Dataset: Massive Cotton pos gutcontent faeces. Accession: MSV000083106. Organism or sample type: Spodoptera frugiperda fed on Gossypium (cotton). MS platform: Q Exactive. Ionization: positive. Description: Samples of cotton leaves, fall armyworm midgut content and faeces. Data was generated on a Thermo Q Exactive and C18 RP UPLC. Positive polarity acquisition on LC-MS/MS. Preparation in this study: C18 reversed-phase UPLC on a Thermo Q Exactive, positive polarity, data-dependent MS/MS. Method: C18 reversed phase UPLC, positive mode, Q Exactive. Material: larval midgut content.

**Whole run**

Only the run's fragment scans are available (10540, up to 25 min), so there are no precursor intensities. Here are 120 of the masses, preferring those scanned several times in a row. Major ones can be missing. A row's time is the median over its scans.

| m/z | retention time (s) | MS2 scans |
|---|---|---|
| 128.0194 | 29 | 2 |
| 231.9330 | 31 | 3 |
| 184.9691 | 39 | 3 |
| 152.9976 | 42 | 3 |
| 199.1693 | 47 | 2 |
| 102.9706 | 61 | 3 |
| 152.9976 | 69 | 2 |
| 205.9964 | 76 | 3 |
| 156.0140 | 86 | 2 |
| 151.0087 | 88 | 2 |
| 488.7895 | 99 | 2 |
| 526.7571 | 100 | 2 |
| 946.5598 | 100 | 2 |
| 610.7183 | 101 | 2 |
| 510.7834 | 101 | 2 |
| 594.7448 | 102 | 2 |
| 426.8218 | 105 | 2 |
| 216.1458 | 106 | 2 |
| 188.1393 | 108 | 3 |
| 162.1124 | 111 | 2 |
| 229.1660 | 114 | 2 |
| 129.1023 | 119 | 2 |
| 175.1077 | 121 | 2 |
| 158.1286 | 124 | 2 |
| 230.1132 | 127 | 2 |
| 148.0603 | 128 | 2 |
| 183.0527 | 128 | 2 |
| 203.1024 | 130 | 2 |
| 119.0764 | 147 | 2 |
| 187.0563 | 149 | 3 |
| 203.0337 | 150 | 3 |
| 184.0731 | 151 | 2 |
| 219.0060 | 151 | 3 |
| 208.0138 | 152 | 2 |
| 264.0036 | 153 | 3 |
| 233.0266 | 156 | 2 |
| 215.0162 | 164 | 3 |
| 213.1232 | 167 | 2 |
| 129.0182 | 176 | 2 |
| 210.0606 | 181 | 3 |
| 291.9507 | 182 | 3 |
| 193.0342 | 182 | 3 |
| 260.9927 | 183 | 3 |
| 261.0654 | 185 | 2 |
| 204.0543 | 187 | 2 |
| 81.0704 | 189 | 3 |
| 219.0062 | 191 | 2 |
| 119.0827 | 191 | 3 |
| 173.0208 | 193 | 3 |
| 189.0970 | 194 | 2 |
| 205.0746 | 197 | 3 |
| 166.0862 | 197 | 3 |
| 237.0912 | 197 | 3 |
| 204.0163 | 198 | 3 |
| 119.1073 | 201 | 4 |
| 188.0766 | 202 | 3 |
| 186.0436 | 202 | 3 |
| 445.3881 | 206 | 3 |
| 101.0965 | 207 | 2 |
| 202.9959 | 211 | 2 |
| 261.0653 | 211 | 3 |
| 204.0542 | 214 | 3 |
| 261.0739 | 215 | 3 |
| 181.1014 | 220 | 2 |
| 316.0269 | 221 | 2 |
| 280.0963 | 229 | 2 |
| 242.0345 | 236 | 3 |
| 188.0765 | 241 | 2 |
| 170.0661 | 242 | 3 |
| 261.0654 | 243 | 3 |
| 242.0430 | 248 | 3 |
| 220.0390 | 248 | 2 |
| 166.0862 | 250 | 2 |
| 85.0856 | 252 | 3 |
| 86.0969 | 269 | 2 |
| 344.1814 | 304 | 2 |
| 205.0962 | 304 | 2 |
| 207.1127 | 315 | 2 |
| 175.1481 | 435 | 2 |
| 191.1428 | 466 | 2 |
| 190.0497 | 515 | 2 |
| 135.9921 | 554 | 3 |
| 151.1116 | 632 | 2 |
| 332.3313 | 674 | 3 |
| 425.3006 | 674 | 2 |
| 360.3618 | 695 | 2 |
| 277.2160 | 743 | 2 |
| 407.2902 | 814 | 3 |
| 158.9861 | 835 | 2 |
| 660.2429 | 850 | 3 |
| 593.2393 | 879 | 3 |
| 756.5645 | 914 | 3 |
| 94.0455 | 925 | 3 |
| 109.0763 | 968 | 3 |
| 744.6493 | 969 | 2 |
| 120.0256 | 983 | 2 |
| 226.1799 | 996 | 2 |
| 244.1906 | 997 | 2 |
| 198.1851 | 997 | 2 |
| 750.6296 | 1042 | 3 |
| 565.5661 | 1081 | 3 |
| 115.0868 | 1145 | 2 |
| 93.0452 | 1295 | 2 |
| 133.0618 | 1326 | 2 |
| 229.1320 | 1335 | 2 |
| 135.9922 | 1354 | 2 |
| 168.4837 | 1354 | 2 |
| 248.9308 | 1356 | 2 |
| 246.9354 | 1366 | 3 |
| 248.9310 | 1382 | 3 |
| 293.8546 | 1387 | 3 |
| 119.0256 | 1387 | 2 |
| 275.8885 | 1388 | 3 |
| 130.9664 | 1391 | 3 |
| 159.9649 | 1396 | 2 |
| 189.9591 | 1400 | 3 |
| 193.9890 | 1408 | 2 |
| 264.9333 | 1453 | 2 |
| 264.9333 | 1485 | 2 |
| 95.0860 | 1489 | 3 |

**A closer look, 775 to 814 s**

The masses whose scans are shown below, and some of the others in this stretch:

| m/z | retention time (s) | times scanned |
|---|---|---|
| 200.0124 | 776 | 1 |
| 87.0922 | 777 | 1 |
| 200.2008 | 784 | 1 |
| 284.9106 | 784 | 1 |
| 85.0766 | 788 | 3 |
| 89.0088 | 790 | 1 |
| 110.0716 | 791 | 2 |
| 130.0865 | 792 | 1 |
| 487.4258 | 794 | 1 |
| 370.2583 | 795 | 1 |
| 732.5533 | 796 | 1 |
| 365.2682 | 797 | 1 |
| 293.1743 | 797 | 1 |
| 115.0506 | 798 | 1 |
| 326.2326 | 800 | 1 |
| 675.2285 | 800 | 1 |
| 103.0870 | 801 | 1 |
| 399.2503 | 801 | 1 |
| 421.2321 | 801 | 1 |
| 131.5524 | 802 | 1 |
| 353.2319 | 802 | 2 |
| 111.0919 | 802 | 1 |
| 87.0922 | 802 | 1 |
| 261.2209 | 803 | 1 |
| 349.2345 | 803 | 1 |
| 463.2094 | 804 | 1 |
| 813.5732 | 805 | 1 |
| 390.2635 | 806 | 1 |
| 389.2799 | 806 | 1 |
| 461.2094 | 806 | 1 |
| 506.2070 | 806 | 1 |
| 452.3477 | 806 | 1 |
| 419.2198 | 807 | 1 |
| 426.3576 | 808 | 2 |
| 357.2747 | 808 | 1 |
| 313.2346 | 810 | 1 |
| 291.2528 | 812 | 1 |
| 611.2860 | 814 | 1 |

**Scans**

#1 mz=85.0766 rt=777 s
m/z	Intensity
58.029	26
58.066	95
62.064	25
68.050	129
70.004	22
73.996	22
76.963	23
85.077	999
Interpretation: Neutral losses: NH3 to 68.050, HCN to 58.066. Small ions: 68.050 C4H6N+, 58.066 C3H8N+.

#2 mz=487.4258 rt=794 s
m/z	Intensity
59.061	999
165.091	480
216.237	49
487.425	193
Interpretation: Level 4: C31H54N2O2 | [M+H]+.
Peaks: 59.061: C2H7N2+; 165.091: C10H13O2+; 487.425: C31H55N2O2+ (precursor)

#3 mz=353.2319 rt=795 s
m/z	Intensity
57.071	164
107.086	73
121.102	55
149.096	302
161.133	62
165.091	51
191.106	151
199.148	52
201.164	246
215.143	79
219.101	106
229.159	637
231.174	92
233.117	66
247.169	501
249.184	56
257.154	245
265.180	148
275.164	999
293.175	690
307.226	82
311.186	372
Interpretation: Ion C20H33O5+, likely [M+H]+ of C20H32O5; structure open. (p = 0.95).
Peaks: 57.071: C4H9+; 107.086: C8H11+; 121.102: C9H13+; 149.096: C10H13O+; 161.133: C12H17+; 165.091: C10H13O2+; 191.106: C12H15O2+; 201.164: C15H21+; 231.174: C16H23O+; 247.169: C16H23O2+; 257.154: C17H21O2+; 275.164: C17H23O3+; 293.175: C17H25O4+; 311.186: C17H27O5+

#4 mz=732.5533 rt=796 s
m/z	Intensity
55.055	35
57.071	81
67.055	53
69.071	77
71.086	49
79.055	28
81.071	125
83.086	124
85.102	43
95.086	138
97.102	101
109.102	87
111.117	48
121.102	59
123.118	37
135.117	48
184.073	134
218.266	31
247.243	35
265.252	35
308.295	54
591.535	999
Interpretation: The ion is C40H79NO8P+. (p = 1.00).
Peaks: 57.071: C4H9+; 67.055: C5H7+; 69.071: C5H9+; 71.086: C5H11+; 81.071: C6H9+; 83.086: C6H11+; 85.102: C6H13+; 95.086: C7H11+; 97.102: C7H13+; 109.102: C8H13+; 111.117: C8H15+; 121.102: C9H13+; 135.117: C10H15+; 184.073: C5H15NO4P+; 308.295: C20H38NO+; 591.535: C38H71O4+

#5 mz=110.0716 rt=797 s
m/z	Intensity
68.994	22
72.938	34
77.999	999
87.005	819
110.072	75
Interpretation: Ion formula probably C5H8N3+. This spectrum alone may not be enough to confirm it. Some main peaks are unassigned, so the spectrum may be mixed.

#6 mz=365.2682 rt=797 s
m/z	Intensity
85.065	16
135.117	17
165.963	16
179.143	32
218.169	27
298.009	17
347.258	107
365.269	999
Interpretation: The ion is C22H37O4+. (p = 0.95).
Possible structures for C22H36O4 [M+H]+ (probability): 2,4-dihydroxy-6-pentadecylbenzoic acid, CCCCCCCCCCCCCCCc1cc(O)cc(O)c1C(=O)O (0.12); other (0.88)
Peaks: 85.065: C5H9O+; 135.117: C10H15+; 179.143: C12H19O+; 347.258: C22H35O3+; 365.269: C22H37O4+ (precursor)

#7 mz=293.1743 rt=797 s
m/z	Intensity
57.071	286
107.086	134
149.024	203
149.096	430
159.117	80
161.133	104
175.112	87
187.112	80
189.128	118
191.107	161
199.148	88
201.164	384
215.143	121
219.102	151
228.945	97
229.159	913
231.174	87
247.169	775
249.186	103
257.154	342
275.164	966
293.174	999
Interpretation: Ion C17H25O4+, likely [M+H]+ of C17H24O4; structure open. (p = 0.85).
Peaks: 57.071: C4H9+; 107.086: C8H11+; 149.024: C8H5O3+; 149.096: C10H13O+; 159.117: C12H15+; 161.133: C12H17+; 175.112: C12H15O+; 187.112: C13H15O+; 189.128: C13H17O+; 191.107: C12H15O2+; 199.148: C15H19+; 201.164: C15H21+; 215.143: C15H19O+; 219.102: C13H15O3+; 229.159: C16H21O+; 231.174: C16H23O+; 247.169: C16H23O2+; 249.186: C16H25O2+; 257.154: C17H21O2+; 293.174: C17H25O4+ (precursor)

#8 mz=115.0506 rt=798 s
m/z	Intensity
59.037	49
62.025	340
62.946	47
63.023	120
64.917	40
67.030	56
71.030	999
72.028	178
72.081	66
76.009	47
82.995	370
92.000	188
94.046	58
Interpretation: Small ions: 67.030 C3H3N2+, 63.023 C5H3+.

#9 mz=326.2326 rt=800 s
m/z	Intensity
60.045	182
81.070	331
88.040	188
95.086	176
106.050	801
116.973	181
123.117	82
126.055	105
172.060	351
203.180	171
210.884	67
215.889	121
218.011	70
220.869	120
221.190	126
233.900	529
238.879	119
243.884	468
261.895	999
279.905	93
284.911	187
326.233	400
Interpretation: Ion C18H32NO4+, likely [M+H]+ of C18H31NO4; structure open.

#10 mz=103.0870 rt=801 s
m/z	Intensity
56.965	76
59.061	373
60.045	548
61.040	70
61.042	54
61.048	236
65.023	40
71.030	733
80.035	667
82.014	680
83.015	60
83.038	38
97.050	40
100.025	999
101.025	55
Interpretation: Small ions: 60.045 C2H6NO+, 59.061 C2H7N2+.

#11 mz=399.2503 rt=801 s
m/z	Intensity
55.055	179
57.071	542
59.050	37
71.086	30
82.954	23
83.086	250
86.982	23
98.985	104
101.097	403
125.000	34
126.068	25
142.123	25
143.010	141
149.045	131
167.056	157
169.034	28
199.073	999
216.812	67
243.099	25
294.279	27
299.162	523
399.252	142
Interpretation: [M+H]+ of C18H39O7P: Tri(butoxyethyl)phosphate, CCCCOCCOP(=O)(OCCOCCCC)OCCOCCCC. (p = 0.96).
Possible structures for C18H39O7P [M+H]+ (probability): Tri(butoxyethyl)phosphate, CCCCOCCOP(=O)(OCCOCCCC)OCCOCCCC (0.96); other (0.04)
Peaks: 55.055: C4H7+; 57.071: C4H9+ from *CCCC; 83.086: C6H11+; 98.985: H4O4P+; 101.097: C6H13O+ from *CCOCCCC; 143.010: C2H8O5P+; 199.073: C6H16O5P+; 299.162: C12H28O6P+ from *OP(=O)(OCCOCCCC)OCCOCCCC; 399.252: C18H40O7P+ (precursor)

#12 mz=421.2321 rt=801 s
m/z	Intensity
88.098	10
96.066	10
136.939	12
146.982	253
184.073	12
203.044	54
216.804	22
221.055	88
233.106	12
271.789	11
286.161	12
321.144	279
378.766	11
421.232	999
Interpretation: Comes out with scan 11, and the two masses fit one molecule, C18H39O7P, as [M+H]+ there and [M+Na]+ here. The ion is then C18H39NaO7P+.
Possible structures for C18H39O7P [M+Na]+ (probability): Tri(butoxyethyl)phosphate, CCCCOCCOP(=O)(OCCOCCCC)OCCOCCCC (0.17); other (0.83)
Peaks: 146.982: C2H5NaO4P+; 203.044: C6H13NaO4P+; 221.055: C6H15NaO5P+; 421.232: C18H39NaO7P+ (precursor)

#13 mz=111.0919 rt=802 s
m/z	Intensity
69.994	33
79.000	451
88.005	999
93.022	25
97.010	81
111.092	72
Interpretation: Ion formula probably C6H11N2+. This spectrum alone may not be enough to confirm it. Some main peaks are unassigned, so the spectrum may be mixed.

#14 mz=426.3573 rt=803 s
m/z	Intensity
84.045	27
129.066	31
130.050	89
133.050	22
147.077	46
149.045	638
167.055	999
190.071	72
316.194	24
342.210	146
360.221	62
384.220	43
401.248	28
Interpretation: Likely siloxane background ion. (p = 0.95)

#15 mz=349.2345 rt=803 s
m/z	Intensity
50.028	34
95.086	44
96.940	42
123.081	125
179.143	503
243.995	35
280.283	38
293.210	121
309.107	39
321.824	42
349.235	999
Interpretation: Small ions: 123.081 C8H11O+, 95.086 C7H11+. Tentative formulas, best first: C19H34NaO4+ 0.12.

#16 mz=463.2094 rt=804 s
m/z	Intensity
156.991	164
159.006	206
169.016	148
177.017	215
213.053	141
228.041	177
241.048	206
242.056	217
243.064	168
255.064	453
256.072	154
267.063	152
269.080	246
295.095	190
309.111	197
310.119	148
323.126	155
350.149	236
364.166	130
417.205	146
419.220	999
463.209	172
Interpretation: Ion formula probably C28H31O6+. This spectrum alone may not be enough to confirm it.

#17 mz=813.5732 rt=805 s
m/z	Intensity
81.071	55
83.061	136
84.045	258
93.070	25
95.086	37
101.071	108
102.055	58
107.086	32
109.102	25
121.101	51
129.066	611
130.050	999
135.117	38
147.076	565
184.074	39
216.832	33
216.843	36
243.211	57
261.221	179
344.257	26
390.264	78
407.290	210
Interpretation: Likely the lipid FA 18:3 amide of glutamine (C23H38N2O4, [2M+H]+). This ion alone may not settle the call. (p = 0.86).
Peaks: 81.071: C6H9+; 83.061: C4H7N2+; 84.045: C4H6NO+; 101.071: C4H9N2O+; 102.055: C4H8NO2+; 121.101: C9H13+; 129.066: C5H9N2O2+; 130.050: C5H8NO3+; 147.076: C5H11N2O3+; 243.211: C18H27+; 261.221: C16H27N3+•

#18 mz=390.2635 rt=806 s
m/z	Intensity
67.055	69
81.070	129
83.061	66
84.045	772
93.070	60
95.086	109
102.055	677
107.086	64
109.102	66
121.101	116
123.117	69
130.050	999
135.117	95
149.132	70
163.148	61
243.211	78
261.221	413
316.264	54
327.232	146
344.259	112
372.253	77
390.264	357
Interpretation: The ion is C23H36NO4+. (p = 0.99).
Peaks: 67.055: C5H7+; 81.070: C6H9+; 84.045: C4H6NO+; 93.070: C7H9+; 95.086: C7H11+; 102.055: C4H8NO2+; 107.086: C8H11+; 109.102: C8H13+; 121.101: C9H13+; 123.117: C9H15+; 130.050: C5H8NO3+; 135.117: C10H15+; 149.132: C11H17+; 163.148: C12H19+; 243.211: C18H27+; 261.221: C18H29O+; 316.264: C21H34NO+; 327.232: C22H31O2+; 344.259: C22H34NO2+; 390.264: C23H36NO4+ (precursor)

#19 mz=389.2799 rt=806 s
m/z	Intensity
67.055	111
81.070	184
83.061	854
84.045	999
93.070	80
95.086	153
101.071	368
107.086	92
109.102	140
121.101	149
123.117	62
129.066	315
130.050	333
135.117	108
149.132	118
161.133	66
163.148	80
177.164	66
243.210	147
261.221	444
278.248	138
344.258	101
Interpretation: A weak lead: FA 18:3 amide of glutamine, C23H38N2O4, [M+H-H2O]+. (p = 0.50).
Peaks: 67.055: C5H7+; 81.070: C6H9+; 83.061: C4H7N2+; 84.045: C4H6NO+; 93.070: C7H9+; 95.086: C7H11+; 101.071: C4H9N2O+; 107.086: C8H11+; 109.102: C8H13+; 121.101: C9H13+; 123.117: C9H15+; 129.066: C5H9N2O2+; 130.050: C5H8NO3+; 135.117: C10H15+; 149.132: C11H17+; 161.133: C12H17+; 163.148: C12H19+; 177.164: C13H21+; 261.221: C18H29O+; 278.248: C18H32NO+; 344.258: C22H34NO2+

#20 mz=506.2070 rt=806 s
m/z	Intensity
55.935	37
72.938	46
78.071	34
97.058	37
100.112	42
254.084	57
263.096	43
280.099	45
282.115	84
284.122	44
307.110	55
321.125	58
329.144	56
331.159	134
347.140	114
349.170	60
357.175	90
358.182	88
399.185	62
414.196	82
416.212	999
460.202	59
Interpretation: No confident match or formula.

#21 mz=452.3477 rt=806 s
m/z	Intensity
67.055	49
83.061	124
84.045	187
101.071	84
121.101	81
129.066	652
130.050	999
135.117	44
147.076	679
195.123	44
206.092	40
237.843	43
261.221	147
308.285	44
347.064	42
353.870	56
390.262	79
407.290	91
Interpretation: Ion C25H46N3O4+, likely [M+NH4]+ of C25H42N2O4; structure open. (p = 0.78).
Peaks: 67.055: C5H7+; 83.061: C4H7N2+; 84.045: C4H6NO+; 101.071: C4H9N2O+; 121.101: C9H13+; 129.066: C5H9N2O2+; 130.050: C5H8NO3+; 135.117: C10H15+; 147.076: C5H11N2O3+; 206.092: C10H12N3O2+; 261.221: C18H29O+

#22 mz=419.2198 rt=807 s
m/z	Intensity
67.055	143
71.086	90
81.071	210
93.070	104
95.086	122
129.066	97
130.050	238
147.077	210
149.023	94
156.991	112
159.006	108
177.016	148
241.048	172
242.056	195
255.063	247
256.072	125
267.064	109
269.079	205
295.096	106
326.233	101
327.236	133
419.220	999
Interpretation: Ion formula probably C25H32NaO4+. This ion alone may not settle the call. (p = 0.54).
Peaks: 67.055: C5H7+; 71.086: C5H11+; 81.071: C6H9+; 93.070: C7H9+; 95.086: C7H11+; 149.023: C8H5O3+; 159.006: C7H4NaO3+; 177.016: C7H6NaO4+; 241.048: C12H10NaO4+; 242.056: C12H11NaO4+•; 255.063: C13H12NaO4+; 256.072: C13H13NaO4+•; 267.064: C14H12NaO4+; 269.079: C14H14NaO4+; 295.096: C16H16NaO4+; 419.220: C25H32NaO4+ (precursor)

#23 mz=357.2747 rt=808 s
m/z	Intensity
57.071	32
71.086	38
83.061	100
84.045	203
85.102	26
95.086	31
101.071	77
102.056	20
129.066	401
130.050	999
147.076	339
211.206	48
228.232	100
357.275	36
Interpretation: Gln-C14:0, C19H36N2O4, [M+H]+, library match (level 2). SMILES C(=O)(O)C(CCC(N)=O)NC(=O)CCCCCCCCCCCCC Branching and double-bond position are not determined by this spectrum.
Peaks: 83.061: C4H7N2+; 84.045: C4H6NO+; 85.102: C6H13+; 95.086: C7H11+; 101.071: C4H9N2O+; 102.056: C4H8NO2+; 129.066: C5H9N2O2+; 130.050: C5H8NO3+; 147.076: C5H11N2O3+; 211.206: C14H27O+; 228.232: C14H30NO+; 357.275: C19H37N2O4+ (precursor)

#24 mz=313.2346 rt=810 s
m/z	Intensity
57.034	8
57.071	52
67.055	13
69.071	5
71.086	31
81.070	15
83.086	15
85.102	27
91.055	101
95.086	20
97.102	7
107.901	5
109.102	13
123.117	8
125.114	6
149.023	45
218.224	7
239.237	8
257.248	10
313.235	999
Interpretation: [M+Na]+ of C16H34O4; a weak lead is 2-[2-(2-decoxyethoxy)ethoxy]ethanol, CCCCCCCCCCOCCOCCOCCO or something close to it. (p = 0.69). Class: Organooxygen compounds. This ion alone may not settle the call.
Peaks: 57.034: C3H5O+; 57.071: C4H9+; 67.055: C5H7+; 69.071: C5H9+; 71.086: C5H11+; 81.070: C6H9+; 83.086: C6H11+; 85.102: C6H13+; 91.055: C7H7+; 95.086: C7H11+; 97.102: C7H13+; 109.102: C8H13+; 123.117: C9H15+; 239.237: C16H31O+; 313.235: C16H34NaO4+ (precursor)

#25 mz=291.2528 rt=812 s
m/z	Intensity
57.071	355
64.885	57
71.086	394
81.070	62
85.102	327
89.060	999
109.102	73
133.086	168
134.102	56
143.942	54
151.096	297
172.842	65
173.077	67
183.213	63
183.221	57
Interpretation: Appears at about the same time as scan 24, and together they fit one molecule, C16H34O4, as [M+Na]+ there and [M+H]+ here. [M+H]+ of C16H34O4; a weak lead is 2-[2-(2-decoxyethoxy)ethoxy]ethanol, CCCCCCCCCCOCCOCCOCCO or something close to it. (p = 0.52).
Possible structures for C16H34O4 [M+H]+ (probability): 2-[2-(2-decoxyethoxy)ethoxy]ethanol, CCCCCCCCCCOCCOCCOCCO (0.42); other (0.58)
Peaks: 57.071: C4H9+; 71.086: C5H11+; 81.070: C6H9+; 85.102: C6H13+; 109.102: C8H13+; 151.096: C6H15O4+

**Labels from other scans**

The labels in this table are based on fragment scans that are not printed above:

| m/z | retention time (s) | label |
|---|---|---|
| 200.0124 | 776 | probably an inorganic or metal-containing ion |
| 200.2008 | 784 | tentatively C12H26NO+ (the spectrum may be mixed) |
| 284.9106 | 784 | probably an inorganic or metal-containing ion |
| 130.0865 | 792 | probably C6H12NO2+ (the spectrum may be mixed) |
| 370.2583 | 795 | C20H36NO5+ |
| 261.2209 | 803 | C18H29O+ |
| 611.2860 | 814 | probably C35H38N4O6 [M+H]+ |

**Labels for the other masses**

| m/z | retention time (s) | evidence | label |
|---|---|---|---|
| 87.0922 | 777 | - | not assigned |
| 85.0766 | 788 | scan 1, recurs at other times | not assigned (perhaps background, or a peak's tail) |
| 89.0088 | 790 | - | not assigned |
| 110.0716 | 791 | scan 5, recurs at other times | tentatively C5H8N3+ (the spectrum may be mixed) (perhaps background, or a peak's tail) |
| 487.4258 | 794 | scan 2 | probably C31H54N2O2 [M+H]+ |
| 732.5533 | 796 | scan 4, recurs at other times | C40H79NO8P+ (perhaps background, or a peak's tail) |
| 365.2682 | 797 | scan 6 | C22H37O4+ |
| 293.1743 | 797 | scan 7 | probably C17H24O4 [M+H]+ |
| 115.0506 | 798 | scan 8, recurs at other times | not assigned (perhaps background, or a peak's tail) |
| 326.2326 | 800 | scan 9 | probably C18H31NO4 [M+H]+ |
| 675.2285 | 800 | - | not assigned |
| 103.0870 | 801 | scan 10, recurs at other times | not assigned (perhaps background, or a peak's tail) |
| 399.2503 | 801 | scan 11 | Tri(butoxyethyl)phosphate, C18H39O7P [M+H]+, usually a lab contaminant |
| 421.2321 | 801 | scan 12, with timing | probably [M+Na]+ of the molecule that gives 399.2503 (Tri(butoxyethyl)phosphate), usually a lab contaminant |
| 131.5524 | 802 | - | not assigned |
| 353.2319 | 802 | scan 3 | probably C20H32O5 [M+H]+ |
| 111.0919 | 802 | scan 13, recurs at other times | tentatively C6H11N2+ (the spectrum may be mixed) (perhaps background, or a peak's tail) |
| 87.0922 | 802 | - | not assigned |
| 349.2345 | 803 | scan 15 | not assigned |
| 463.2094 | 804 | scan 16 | tentatively C28H31O6+ |
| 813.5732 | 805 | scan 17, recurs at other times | likely FA 18:3 amide of glutamine, C23H38N2O4 [2M+H]+ (perhaps background, or a peak's tail) |
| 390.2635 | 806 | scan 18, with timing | probably [M+H-NH3]+ of the molecule that gives 389.2799 (tentatively FA 18:3 amide of glutamine) |
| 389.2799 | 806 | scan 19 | tentatively FA 18:3 amide of glutamine, C23H38N2O4 [M+H-H2O]+ |
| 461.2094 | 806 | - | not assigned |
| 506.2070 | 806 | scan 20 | not assigned |
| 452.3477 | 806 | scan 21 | probably C25H42N2O4 [M+NH4]+ |
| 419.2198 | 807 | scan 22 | tentatively C25H32NaO4+ |
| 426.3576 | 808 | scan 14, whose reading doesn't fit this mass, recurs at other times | not assigned (perhaps background, or a peak's tail) |
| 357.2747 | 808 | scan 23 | putatively Gln-C14:0 or an isomer, C19H36N2O4 [M+H]+ |
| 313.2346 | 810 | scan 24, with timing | probably [M+Na]+ of the molecule that gives 291.2528 (tentatively 2-[2-(2-decoxyethoxy)ethoxy]ethanol or an isomer), usually a lab contaminant |
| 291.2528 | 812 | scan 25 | tentatively 2-[2-(2-decoxyethoxy)ethoxy]ethanol or an isomer, C16H34O4 [M+H]+, usually a lab contaminant |

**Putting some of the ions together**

- At 801 s, 2 masses probably come from one molecule, Tri(butoxyethyl)phosphate (C18H39O7P), usually a lab contaminant: 399.2503 [M+H]+ and 421.2321 [M+Na]+.
- At 806 s, 2 masses probably come from one molecule, tentatively FA 18:3 amide of glutamine (C23H38N2O4): 389.2799 [M+H-H2O]+ and 390.2635 [M+H-NH3]+.
- At 812 s, 2 masses probably come from one molecule, tentatively 2-[2-(2-decoxyethoxy)ethoxy]ethanol or an isomer (C16H34O4), usually a lab contaminant: 291.2528 [M+H]+ and 313.2346 [M+Na]+.